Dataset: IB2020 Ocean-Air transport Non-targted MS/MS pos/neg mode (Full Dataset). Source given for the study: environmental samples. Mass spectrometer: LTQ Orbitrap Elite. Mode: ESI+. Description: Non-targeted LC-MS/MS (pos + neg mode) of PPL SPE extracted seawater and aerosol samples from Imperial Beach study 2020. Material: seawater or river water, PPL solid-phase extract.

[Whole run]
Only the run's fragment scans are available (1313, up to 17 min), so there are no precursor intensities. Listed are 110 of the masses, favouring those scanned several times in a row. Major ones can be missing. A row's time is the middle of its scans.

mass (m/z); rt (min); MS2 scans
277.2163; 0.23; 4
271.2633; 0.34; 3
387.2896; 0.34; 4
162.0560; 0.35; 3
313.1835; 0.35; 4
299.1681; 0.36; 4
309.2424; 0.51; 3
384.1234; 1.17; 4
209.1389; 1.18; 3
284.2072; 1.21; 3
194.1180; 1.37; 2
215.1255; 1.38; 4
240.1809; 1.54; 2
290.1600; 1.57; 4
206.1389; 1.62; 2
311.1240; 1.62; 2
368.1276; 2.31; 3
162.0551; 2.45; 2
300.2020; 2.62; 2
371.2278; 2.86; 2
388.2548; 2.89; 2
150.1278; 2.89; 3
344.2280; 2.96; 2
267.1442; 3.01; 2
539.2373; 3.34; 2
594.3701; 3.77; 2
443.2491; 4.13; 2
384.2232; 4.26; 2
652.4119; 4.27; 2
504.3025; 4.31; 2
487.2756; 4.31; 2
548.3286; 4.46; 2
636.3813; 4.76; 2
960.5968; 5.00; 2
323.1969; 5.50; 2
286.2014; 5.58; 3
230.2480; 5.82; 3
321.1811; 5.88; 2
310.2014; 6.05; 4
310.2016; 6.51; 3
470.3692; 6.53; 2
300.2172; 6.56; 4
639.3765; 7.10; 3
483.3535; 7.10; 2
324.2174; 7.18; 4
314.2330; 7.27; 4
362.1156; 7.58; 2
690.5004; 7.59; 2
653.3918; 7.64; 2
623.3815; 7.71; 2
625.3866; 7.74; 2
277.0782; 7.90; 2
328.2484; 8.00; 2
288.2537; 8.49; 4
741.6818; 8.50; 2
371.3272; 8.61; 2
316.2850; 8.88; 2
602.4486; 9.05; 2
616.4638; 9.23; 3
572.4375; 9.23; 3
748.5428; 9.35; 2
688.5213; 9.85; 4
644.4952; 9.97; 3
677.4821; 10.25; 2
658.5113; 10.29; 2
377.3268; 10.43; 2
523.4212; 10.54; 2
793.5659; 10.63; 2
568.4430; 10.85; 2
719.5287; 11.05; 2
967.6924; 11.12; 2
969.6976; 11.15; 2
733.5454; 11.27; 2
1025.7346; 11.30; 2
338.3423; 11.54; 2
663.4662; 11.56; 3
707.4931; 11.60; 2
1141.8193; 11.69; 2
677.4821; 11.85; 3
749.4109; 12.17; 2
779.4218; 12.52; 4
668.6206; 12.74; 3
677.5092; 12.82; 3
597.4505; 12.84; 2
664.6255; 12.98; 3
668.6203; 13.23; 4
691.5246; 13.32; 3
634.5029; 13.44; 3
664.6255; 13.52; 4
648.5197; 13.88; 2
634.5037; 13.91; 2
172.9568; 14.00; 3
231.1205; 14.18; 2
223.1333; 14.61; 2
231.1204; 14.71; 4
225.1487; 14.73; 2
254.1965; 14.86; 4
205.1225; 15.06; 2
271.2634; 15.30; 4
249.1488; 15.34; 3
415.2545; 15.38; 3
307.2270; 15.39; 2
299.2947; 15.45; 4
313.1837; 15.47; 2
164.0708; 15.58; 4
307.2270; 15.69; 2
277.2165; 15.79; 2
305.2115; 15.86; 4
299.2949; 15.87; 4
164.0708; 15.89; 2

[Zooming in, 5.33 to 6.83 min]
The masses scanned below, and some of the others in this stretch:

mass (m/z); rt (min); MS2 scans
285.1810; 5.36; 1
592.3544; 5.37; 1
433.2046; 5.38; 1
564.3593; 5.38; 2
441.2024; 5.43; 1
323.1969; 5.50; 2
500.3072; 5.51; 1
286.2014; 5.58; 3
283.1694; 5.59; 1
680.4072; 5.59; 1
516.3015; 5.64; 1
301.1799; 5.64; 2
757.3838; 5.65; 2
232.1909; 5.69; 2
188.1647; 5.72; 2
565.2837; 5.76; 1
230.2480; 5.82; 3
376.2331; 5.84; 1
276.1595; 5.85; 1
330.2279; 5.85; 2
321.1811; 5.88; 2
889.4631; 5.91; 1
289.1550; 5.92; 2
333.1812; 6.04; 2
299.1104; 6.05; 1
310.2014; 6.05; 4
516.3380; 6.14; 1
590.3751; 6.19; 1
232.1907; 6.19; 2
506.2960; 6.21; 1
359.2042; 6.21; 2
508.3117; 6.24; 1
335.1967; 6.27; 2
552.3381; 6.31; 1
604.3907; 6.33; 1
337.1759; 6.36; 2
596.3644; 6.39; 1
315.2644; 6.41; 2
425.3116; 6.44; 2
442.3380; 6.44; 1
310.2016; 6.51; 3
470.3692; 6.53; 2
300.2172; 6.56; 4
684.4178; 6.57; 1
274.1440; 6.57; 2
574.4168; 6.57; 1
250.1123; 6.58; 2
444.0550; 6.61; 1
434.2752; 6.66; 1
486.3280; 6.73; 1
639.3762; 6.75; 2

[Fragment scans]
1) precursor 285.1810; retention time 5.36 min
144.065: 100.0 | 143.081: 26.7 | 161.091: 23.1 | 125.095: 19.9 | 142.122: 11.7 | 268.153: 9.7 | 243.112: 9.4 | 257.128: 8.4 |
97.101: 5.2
Fragments: 161.091 C6H13N2O3+, 144.065 C6H10NO3+, 143.081 C6H11N2O2+. Ion C14H25N2O4+, likely [M+H]+ of C14H24N2O4; structure open. (p = 0.80). Likely class: Carboxylic acids and derivatives.
Candidates for C14H24N2O4 [M+H]+, with the chance of each:
CCCCCC=CC(=O)NC(CCC(N)=O)C(=O)OC (in silico), p=15%
CCCCCC=CC(=O)NC(CCCC(N)=O)C(=O)O (in silico), p=4%
not listed, p=81%

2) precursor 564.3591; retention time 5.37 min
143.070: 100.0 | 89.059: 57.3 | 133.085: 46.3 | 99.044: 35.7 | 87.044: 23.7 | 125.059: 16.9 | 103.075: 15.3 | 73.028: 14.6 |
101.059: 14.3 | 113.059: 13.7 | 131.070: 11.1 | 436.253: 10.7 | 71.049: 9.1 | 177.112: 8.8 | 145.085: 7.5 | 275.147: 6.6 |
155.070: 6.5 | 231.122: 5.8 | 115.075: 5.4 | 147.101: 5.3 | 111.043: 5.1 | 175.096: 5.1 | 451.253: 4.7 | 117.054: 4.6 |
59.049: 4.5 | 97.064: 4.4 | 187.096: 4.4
Ion C24H54NO13+, likely [M+NH4]+ of C24H50O13; structure open. (p = 0.94). Likely class: Organooxygen compounds.
Candidates for C24H50O13 [M+NH4]+, with the chance of each:
dodecaethylene glycol, OCCOCCOCCOCCOCCOCCOCCOCCOCCOCCOCCOCCO, p=20%
not listed, p=80%

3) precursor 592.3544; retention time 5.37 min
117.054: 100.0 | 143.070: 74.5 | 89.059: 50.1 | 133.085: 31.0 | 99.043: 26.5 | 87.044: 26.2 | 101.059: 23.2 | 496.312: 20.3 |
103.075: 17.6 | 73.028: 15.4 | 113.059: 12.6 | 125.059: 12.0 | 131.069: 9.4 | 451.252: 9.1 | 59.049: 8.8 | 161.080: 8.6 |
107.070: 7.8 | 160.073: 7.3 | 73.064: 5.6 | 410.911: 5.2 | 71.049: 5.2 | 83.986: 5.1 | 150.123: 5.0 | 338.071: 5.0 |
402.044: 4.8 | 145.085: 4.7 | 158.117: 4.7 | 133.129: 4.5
Ion C25H54NO14+, likely [M+NH4]+ of C25H50O14; structure open. (p = 0.96). Likely class: Carboxylic acids and derivatives.
Candidates for C25H50O14 [M+NH4]+, with the chance of each:
COC(=O)COCCOCCOCCOCCOCCOCCOCCOCCOCCOCCOCCO, p=47%
O=C(O)CCOCCOCCOCCOCCOCCOCCOCCOCCOCCOCCOCCO, p=22%
not listed, p=31%

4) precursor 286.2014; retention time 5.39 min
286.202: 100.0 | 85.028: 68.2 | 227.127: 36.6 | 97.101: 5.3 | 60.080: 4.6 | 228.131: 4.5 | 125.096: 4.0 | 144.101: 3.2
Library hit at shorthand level: CAR 8:1 | C15H27NO4 | [M+H]+. The chain is known only by its carbons and double bonds. (acylcarnitine)

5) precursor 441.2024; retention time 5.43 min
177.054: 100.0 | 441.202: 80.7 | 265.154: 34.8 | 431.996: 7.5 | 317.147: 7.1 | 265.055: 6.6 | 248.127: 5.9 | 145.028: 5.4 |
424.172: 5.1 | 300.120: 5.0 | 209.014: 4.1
Fragments: 265.154 C14H21N2O3+, 248.127 C14H18NO3+, 177.054 C10H9O3+, 145.028 C9H5O2+. Ion C24H29N2O6+, likely [M+H]+ of C24H28N2O6; structure open. (p = 0.97) Likely class: Cinnamic acids and derivatives.

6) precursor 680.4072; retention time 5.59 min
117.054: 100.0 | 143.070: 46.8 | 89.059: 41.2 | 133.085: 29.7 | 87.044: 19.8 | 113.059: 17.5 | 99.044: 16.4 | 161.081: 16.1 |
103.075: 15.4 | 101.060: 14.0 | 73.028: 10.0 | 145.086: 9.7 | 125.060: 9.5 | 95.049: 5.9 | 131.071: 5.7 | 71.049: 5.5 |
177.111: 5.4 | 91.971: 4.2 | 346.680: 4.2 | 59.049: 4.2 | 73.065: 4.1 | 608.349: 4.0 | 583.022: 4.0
Small ions: 143.070 C7H11O3+, 133.085 C6H13O3+, 117.054 C5H9O3+, 89.059 C4H9O2+, 87.044 C4H7O2+. Possible markers: 133.085 (polyethylene glycol unit), 89.059 (polyethylene glycol unit).

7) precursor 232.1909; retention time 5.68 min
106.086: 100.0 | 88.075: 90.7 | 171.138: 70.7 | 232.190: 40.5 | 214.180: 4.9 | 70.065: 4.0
Likely N,N-bis(2-hydroxyethyl)octanamide, CCCCCCCC(=O)N(CCO)CCO (C12H25NO3, [M+H]+). (p = 0.78). Likely class: Fatty Acyls.
Candidates for C12H25NO3 [M+H]+, with the chance of each:
N,N-bis(2-hydroxyethyl)octanamide, CCCCCCCC(=O)N(CCO)CCO, p=78%
not listed, p=22%

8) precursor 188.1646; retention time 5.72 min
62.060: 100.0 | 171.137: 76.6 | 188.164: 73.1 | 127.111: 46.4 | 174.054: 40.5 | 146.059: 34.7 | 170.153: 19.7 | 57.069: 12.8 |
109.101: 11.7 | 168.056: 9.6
Composition C10H22NO2+; not identified further. (p = 1.00) Likely class: Organonitrogen compounds.

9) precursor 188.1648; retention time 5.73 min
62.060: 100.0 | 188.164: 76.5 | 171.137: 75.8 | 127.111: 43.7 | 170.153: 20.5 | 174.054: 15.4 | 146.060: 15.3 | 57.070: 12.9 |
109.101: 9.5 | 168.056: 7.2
Losses from the precursor: NH3 to 171.137, H2O to 170.153. Tentatively NAE 8:0, CCCCCCCC(=O)NCCO (C10H21NO2, [M+H]+). (p = 0.53). Likely class: Organonitrogen compounds.
Candidates for C10H21NO2 [M+H]+, with the chance of each:
NAE 8:0, CCCCCCCC(=O)NCCO, p=53%
2-aminoethyl octanoate, CCCCCCCC(=O)OCCN (in silico), p=3%
not listed, p=44%

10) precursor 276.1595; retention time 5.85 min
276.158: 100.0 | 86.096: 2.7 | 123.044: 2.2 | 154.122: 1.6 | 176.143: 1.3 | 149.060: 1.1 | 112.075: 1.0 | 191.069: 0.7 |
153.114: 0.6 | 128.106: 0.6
Ion C16H22NO3+, likely [M+H]+ of C16H21NO3; structure open. (p = 0.87).
Candidates for C16H21NO3 [M+H]+, with the chance of each:
O=C(C=CCCc1ccc(O)c(O)c1)N1CCCCC1 (in silico), p=15%
not listed, p=85%

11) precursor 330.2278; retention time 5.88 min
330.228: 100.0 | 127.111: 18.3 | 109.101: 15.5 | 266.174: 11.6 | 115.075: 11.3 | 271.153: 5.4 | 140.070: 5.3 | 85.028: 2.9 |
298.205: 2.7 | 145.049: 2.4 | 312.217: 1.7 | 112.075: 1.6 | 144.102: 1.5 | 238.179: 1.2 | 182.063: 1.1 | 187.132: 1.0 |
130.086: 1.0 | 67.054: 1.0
Composition C17H32NO5+; not identified further. (p = 0.98)

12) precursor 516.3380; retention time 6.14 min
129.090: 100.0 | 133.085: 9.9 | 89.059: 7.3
Ion C23H50NO11+, likely [M+NH4]+ of C23H46O11; structure open. (p = 0.98)

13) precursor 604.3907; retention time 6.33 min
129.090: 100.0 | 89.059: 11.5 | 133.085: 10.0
Ion C27H58NO13+, likely [M+NH4]+ of C27H54O13; structure open. (p = 0.98).
Candidates for C27H54O13 [M+NH4]+, with the chance of each:
CCC(C)C(=O)OCCOCCOCCOCCOCCOCCOCCOCCOCCOCCOCCO, p=23%
CC(C)CC(=O)OCCOCCOCCOCCOCCOCCOCCOCCOCCOCCOCCO (in silico), p=6%
CCCCC(=O)OCCOCCOCCOCCOCCOCCOCCOCCOCCOCCOCCO (in silico), p=5%
not listed, p=66%

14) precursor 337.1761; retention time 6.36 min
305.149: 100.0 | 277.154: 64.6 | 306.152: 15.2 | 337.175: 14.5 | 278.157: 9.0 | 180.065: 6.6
Losses from the precursor: CH4O to 305.149, C2H4O2 to 277.154. Fragment formulas: 305.149 C16H21N2O4+, 277.154 C15H21N2O3+, 180.065 C9H10NO3+. Best ion formula, uncertain: C17H25N2O5+. (p = 0.77)

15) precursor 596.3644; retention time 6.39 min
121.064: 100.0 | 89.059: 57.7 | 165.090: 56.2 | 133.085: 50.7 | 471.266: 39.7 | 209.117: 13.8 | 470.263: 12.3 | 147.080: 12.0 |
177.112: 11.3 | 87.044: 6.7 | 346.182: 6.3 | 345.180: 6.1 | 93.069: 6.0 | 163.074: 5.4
Composition C28H54NO12+; not identified further. (p = 0.99) Likely class: Phenol ethers.

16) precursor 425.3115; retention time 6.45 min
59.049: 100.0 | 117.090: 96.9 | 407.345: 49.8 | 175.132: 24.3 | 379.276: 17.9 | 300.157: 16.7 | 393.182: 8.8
Assigned ions: 175.132 C9H19O3+, 117.090 C6H13O2+, 59.049 C3H7O+. [M+H]+ of C21H44O8; a weak lead is PPG (7), CC(O)COC(C)COC(C)COC(C)COC(C)COC(C)COC(C)CO or something close to it. (p = 0.69). Likely class: Organooxygen compounds.
Candidates for C21H44O8 [M+H]+, with the chance of each:
PPG (7), CC(O)COC(C)COC(C)COC(C)COC(C)COC(C)COC(C)CO, p=47%
OCCCOCCCOCCCOCCCOCCCOCCCOCCCO, p=9%
CC(O)COCC(C)OCC(C)OCC(C)OCC(C)OCC(C)OCC(C)O, p=4%
not listed, p=40%

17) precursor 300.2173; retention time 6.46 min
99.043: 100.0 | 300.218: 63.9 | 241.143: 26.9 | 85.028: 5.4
Losses from the precursor: C3H9N to 241.143. Small ions: 99.043 C5H7O2+, 85.028 C4H5O2+. Candidate ion formulas, none certain: C16H30NO4+ 0.89. Top candidate: [M+H]+ of C16H29NO4.

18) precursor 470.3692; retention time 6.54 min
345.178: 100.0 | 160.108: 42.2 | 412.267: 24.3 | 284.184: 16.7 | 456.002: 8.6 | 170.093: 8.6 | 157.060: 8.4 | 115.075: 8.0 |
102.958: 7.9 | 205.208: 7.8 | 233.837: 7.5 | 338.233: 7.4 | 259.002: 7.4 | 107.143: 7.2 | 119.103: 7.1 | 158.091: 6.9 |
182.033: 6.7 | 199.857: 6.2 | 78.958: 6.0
Composition C23H52NO8+; not identified further. A better scan would help confirm this.

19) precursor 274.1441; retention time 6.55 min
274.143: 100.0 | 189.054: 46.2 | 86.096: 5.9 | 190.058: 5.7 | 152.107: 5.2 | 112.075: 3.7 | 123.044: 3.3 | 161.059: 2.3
Tentatively O=C(C=CC=Cc1ccc(O)c(O)c1)N1CCCCC1 (C16H19NO3, [M+H]+). (p = 0.66). Likely class: Piperidines.
Candidates for C16H19NO3 [M+H]+, with the chance of each:
O=C(C=CC=Cc1ccc(O)c(O)c1)N1CCCCC1, p=66%
not listed, p=34%

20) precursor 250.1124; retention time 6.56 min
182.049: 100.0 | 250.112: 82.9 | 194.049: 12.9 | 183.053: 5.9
Losses from the precursor: C4H8 to 194.049, C5H8 to 182.049. Tentatively N-(3-methylbut-2-enyl)-2-methylsulfanyl-7H-purin-6-amine, CSc1nc(NCC=C(C)C)c2[nH]cnc2n1 (C11H15N5S, [M+H]+). (p = 0.62).
Candidates for C11H15N5S [M+H]+, with the chance of each:
N-(3-methylbut-2-enyl)-2-methylsulfanyl-7H-purin-6-amine, CSc1nc(NCC=C(C)C)c2[nH]cnc2n1, p=62%
not listed, p=38%

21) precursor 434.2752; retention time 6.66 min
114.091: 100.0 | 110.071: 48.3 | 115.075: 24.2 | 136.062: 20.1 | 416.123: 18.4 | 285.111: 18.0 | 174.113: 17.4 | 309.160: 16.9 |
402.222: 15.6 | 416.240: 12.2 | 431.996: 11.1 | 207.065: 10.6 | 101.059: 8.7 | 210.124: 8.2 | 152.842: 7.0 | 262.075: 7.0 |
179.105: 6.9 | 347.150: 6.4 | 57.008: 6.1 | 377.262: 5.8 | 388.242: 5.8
Composition C21H40NO8+; not identified further. A better scan would help confirm this. (p = 0.94)

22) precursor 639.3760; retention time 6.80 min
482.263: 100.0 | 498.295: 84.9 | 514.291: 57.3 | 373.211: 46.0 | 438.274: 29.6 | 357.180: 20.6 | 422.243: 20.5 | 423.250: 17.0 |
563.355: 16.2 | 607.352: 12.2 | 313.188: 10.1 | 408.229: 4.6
Candidate ion formulas, none certain: C35H51N4O7+ 0.09.

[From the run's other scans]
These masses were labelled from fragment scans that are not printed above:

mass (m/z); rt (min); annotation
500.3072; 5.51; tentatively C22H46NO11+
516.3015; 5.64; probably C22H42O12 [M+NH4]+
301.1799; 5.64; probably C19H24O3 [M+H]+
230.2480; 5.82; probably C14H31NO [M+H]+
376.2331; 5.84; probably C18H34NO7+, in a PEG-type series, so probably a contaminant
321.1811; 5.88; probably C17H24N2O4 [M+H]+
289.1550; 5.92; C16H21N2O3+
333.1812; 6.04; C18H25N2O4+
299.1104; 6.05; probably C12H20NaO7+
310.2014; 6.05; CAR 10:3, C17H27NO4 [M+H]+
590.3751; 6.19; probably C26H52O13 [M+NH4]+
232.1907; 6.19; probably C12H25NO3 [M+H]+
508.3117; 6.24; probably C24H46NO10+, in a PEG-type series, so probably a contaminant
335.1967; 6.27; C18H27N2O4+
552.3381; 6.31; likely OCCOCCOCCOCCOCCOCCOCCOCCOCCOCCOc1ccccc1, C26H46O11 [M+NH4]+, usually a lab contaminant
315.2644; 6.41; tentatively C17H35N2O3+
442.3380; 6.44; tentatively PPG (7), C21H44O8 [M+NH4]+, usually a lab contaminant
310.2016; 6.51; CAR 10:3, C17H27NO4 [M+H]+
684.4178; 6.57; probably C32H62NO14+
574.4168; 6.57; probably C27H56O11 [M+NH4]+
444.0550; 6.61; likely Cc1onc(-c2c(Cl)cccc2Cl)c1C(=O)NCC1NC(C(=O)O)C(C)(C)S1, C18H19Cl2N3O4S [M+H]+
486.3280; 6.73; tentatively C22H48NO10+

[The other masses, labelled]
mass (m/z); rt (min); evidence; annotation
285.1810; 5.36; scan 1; probably C14H24N2O4 [M+H]+
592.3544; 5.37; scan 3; probably C25H50O14 [M+NH4]+
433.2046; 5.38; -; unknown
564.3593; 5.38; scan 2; probably C24H50O13 [M+NH4]+, in a PEG-type series, so probably a contaminant
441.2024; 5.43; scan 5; probably C24H28N2O6 [M+H]+
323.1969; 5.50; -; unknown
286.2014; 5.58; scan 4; putatively CAR 8:1, C15H27NO4 [M+H]+
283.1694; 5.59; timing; probably [M+H-H2O]+ of the molecule that gives 301.1799 (C19H24O3)
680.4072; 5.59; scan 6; unknown
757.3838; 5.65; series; probably a PEG-type polymer or detergent, in a series with steps of C2H4O
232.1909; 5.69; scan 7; likely N,N-bis(2-hydroxyethyl)octanamide, C12H25NO3 [M+H]+, usually a lab contaminant
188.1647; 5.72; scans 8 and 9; tentatively NAE 8:0, C10H21NO2 [M+H]+
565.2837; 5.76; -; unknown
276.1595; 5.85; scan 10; probably C16H21NO3 [M+H]+
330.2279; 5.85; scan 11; C17H32NO5+
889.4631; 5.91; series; probably a PEG-type polymer or detergent, in a series with steps of C2H4O
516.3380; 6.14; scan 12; probably C23H46O11 [M+NH4]+
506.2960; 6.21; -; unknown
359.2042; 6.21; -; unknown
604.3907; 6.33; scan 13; probably C27H54O13 [M+NH4]+
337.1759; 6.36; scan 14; tentatively C17H25N2O5+
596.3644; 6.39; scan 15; C28H54NO12+, in a PEG-type series, so probably a contaminant
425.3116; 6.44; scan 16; tentatively PPG (7) or an isomer, C21H44O8 [M+H]+, usually a lab contaminant
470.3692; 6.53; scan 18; probably C23H52NO8+
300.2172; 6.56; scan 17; unknown
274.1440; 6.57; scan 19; tentatively O=C(C=CC=Cc1ccc(O)c(O)c1)N1CCCCC1, C16H19NO3 [M+H]+
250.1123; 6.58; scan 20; tentatively N-(3-methylbut-2-enyl)-2-methylsulfanyl-7H-purin-6-amine, C11H15N5S [M+H]+
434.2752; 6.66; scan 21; probably C21H40NO8+
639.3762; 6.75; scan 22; unknown

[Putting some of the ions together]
- At 5.64 min, 2 masses probably come from one molecule, C19H24O3: 301.1799 [M+H]+ and 283.1694 [M+H-H2O]+.